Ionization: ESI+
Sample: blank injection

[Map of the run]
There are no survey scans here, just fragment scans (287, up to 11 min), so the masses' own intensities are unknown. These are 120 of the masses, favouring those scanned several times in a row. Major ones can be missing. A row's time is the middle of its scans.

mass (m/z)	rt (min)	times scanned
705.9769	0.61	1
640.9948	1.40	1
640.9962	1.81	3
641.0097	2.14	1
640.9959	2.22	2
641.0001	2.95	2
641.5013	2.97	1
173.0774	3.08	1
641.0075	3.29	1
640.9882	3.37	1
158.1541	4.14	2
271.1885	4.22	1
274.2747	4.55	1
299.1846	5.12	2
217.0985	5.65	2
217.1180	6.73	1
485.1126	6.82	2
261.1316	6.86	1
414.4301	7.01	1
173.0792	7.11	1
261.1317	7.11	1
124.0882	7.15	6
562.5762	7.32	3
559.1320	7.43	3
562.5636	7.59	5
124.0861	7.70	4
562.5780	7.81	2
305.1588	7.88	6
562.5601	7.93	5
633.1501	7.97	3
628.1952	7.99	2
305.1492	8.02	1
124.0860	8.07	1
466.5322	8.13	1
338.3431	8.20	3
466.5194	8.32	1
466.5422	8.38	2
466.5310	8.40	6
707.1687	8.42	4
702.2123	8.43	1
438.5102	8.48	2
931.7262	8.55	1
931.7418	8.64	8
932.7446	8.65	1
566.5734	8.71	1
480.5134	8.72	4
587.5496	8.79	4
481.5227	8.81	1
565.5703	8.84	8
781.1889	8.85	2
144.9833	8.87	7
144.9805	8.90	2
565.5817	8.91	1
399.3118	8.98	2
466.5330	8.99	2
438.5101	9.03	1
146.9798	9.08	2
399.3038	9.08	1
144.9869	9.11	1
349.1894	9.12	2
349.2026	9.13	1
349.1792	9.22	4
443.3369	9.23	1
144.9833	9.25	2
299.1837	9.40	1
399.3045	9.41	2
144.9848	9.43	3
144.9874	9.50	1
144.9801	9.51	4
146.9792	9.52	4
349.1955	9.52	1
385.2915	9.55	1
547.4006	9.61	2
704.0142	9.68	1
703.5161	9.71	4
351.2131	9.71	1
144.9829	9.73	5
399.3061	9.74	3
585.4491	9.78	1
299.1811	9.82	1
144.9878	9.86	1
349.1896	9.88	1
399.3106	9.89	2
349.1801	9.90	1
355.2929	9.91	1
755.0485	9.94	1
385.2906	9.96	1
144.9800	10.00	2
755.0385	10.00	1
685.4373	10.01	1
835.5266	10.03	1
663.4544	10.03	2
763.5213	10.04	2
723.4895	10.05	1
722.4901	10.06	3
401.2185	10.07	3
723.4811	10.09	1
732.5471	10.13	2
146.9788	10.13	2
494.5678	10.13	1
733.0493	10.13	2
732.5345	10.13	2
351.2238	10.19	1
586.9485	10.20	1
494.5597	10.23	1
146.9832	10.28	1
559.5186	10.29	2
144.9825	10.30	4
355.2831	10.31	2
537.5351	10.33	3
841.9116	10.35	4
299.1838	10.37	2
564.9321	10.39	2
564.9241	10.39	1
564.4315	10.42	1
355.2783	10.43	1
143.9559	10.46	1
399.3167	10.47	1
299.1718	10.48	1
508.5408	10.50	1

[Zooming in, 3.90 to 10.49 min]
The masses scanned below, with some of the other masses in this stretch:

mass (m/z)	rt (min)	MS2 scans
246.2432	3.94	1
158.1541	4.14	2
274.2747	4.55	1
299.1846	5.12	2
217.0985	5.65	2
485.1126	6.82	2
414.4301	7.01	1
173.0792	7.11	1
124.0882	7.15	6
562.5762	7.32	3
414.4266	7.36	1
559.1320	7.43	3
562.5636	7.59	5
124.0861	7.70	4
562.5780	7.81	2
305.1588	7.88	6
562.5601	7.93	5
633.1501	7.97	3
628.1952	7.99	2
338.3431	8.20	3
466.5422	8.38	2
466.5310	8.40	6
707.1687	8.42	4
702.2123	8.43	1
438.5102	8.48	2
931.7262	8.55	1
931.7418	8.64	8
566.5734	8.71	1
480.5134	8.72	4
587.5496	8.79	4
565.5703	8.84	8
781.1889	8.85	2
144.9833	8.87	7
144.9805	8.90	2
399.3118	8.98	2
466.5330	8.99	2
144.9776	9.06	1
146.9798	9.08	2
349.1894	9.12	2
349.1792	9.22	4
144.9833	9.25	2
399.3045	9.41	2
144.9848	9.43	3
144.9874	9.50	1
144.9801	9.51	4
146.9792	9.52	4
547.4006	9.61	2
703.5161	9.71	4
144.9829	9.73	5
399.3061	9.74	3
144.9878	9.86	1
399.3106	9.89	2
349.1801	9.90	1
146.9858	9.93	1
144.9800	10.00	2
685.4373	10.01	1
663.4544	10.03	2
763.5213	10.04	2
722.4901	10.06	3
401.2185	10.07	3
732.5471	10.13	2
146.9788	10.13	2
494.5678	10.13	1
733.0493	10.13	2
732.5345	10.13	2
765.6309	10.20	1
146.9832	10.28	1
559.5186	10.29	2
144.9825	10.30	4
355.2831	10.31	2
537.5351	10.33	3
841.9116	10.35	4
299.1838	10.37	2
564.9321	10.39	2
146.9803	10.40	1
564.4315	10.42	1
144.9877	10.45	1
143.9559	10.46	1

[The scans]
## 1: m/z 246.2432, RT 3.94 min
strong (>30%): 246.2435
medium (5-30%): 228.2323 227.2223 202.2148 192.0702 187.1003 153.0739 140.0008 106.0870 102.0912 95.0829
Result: Ion formula C14H32NO2+; adduct and structure open.

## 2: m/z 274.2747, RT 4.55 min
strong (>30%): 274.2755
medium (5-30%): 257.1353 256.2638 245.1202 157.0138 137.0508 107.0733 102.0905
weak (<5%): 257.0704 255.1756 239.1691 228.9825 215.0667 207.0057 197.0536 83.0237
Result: Neutral losses: H2O to 256.2638.

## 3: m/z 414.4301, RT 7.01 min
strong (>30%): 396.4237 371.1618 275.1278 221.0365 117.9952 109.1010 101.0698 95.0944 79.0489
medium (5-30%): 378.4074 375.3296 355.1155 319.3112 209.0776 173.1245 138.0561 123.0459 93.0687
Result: Neutral losses: 2 H2O to 378.4074.

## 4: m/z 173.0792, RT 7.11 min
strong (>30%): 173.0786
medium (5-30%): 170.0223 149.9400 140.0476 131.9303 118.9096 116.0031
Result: Likely inorganic or metal-containing ion. This scan alone may not settle the call.

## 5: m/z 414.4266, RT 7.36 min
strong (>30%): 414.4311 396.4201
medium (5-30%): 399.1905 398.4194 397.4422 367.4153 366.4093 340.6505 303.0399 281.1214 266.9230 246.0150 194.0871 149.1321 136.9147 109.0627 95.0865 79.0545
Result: Unknown.

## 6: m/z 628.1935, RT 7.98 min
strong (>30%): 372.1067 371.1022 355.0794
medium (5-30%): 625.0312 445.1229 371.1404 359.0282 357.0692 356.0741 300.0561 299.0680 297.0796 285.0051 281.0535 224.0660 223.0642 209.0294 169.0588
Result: Likely siloxane background ion. This scan alone may not settle the call.

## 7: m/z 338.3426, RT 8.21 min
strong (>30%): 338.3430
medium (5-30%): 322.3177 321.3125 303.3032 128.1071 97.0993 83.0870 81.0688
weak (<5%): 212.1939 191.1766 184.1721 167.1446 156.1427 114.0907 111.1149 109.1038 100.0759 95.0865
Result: Ion formula C22H44NO+; adduct and structure open. This scan alone may not settle the call.

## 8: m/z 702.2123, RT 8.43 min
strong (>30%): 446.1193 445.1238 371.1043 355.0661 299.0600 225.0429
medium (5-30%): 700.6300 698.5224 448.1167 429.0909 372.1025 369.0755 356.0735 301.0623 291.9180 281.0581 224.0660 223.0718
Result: Likely siloxane background ion. This scan alone may not settle the call.

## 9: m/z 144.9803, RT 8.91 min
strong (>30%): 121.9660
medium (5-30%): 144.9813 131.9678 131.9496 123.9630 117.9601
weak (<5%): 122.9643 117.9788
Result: Likely inorganic or metal-containing ion.

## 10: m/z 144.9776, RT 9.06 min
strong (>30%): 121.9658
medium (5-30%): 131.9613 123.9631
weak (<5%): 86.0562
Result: Likely inorganic or metal-containing ion. This scan alone may not settle the call.

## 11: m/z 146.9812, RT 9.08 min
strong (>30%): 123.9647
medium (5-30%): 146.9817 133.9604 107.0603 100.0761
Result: Likely inorganic or metal-containing ion.

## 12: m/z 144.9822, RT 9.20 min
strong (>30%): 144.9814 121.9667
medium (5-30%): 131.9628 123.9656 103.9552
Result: Likely inorganic or metal-containing ion.

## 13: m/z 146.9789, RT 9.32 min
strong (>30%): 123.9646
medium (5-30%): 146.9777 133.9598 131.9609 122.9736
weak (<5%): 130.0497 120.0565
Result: Likely inorganic or metal-containing ion.

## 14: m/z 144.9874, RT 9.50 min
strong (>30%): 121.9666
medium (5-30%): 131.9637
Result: Likely inorganic or metal-containing ion.

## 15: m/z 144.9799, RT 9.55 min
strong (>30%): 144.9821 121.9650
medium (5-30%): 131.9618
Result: Likely inorganic or metal-containing ion.

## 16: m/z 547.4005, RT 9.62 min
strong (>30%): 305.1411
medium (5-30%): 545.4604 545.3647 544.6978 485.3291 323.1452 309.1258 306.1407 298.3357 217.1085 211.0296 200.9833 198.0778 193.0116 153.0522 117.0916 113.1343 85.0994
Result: C33H55O6+; most likely C33H54O6 as [M+H]+. No structure assigned.

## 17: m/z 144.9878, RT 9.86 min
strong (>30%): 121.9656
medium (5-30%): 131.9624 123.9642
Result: Likely inorganic or metal-containing ion.

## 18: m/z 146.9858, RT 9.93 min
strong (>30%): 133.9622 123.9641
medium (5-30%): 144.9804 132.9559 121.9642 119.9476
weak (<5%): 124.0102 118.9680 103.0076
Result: Likely inorganic or metal-containing ion.

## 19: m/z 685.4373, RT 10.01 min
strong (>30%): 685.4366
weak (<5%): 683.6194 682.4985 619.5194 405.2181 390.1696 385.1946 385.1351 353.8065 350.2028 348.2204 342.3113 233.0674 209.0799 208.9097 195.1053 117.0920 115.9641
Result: Ion formula probably C42H63NaO4P+. This ion alone may not settle the call.

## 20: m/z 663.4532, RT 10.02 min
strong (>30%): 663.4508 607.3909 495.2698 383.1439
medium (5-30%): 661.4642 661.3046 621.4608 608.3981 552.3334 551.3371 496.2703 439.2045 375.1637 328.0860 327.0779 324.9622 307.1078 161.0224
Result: C42H64O4P+; most likely C42H63O4P as [M+H]+. No structure assigned.

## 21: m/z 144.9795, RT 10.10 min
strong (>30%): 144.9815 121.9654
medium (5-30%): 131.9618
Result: Likely inorganic or metal-containing ion.

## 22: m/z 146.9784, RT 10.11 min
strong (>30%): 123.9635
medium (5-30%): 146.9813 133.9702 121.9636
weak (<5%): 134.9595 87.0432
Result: Likely inorganic or metal-containing ion.

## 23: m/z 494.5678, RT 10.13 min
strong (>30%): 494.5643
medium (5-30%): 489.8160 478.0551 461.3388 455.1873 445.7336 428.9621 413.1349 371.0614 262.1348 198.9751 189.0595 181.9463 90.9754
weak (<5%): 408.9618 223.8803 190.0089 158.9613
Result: Ion formula probably C34H72N+. This scan alone may not settle the call.

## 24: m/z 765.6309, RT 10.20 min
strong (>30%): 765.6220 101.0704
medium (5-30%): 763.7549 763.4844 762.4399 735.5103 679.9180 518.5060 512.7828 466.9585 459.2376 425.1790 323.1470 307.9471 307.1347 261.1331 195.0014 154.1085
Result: No annotation.

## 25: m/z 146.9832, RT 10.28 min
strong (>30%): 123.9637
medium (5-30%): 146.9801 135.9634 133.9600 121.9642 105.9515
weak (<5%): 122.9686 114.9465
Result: Likely inorganic or metal-containing ion.

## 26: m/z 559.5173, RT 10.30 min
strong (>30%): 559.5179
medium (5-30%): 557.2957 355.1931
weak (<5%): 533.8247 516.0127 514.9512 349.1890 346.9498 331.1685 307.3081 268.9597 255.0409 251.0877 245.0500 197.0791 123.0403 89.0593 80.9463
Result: Ion formula probably C34H68N2NaO2+. This ion alone may not settle the call.

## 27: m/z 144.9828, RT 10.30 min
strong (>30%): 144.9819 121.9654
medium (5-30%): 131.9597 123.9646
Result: Likely inorganic or metal-containing ion.

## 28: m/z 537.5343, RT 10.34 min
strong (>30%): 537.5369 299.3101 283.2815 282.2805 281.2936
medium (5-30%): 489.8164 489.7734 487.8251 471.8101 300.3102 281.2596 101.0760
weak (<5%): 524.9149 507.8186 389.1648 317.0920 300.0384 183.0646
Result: Ion formula probably C34H69N2O2+. This scan alone may not settle the call.

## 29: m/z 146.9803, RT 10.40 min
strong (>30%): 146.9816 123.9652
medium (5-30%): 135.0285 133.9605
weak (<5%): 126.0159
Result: Likely inorganic or metal-containing ion.

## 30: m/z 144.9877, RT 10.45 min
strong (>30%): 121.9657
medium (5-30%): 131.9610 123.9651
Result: Likely inorganic or metal-containing ion.

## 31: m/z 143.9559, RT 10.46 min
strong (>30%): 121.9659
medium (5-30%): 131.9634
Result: Likely inorganic or metal-containing ion. This scan alone may not settle the call.

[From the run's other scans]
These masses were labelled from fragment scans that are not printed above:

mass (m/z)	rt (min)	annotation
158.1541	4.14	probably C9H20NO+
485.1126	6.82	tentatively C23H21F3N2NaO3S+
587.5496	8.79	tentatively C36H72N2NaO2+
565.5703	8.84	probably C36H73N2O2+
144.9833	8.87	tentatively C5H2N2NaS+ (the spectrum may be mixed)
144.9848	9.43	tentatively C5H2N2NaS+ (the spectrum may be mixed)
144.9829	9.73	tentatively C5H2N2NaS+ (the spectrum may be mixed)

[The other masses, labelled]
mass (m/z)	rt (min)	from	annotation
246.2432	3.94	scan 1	probably C14H32NO2+
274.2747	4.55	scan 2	no label
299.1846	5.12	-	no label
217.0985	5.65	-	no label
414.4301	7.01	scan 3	no label
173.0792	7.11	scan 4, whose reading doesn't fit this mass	no label
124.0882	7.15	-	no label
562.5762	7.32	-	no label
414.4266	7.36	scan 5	no label
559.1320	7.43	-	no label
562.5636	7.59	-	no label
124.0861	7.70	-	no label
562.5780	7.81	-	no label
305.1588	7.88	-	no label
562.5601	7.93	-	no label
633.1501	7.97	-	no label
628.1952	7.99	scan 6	probably a siloxane background ion
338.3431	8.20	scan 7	probably C22H44NO+
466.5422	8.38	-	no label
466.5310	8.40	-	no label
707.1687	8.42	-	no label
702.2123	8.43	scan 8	probably a siloxane background ion
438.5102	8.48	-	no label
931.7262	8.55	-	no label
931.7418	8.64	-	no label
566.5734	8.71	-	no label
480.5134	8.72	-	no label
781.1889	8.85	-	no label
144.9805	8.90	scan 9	probably an inorganic or metal-containing ion
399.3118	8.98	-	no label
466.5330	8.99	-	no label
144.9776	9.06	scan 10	probably an inorganic or metal-containing ion
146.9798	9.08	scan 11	probably an inorganic or metal-containing ion
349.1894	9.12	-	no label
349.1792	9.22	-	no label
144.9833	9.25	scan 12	probably an inorganic or metal-containing ion
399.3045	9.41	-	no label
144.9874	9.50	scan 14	probably an inorganic or metal-containing ion
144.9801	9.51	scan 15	probably an inorganic or metal-containing ion
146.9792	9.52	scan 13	probably an inorganic or metal-containing ion
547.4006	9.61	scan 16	probably C33H54O6 [M+H]+
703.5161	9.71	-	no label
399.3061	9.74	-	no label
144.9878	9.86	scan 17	probably an inorganic or metal-containing ion
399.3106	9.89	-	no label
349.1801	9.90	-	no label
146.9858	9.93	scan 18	probably an inorganic or metal-containing ion
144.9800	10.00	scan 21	probably an inorganic or metal-containing ion
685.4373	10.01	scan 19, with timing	probably [M+Na]+ of the molecule that gives 663.4544 (C42H63O4P)
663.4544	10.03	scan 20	probably C42H63O4P [M+H]+
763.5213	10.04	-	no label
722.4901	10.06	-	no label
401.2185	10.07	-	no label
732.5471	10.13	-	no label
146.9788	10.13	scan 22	probably an inorganic or metal-containing ion
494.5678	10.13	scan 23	tentatively C34H72N+
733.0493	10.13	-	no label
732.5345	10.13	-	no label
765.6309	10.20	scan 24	no label
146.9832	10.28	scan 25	probably an inorganic or metal-containing ion
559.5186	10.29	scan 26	tentatively C34H68N2NaO2+
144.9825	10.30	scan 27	probably an inorganic or metal-containing ion
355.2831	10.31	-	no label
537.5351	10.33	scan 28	tentatively C34H69N2O2+
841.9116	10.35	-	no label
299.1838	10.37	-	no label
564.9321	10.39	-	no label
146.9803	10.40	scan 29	probably an inorganic or metal-containing ion
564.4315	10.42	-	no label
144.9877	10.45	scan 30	probably an inorganic or metal-containing ion
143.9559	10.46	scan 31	probably an inorganic or metal-containing ion

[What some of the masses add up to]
- At 10.03 min, 2 masses probably come from one molecule, C42H63O4P: 663.4544 [M+H]+ and 685.4373 [M+Na]+.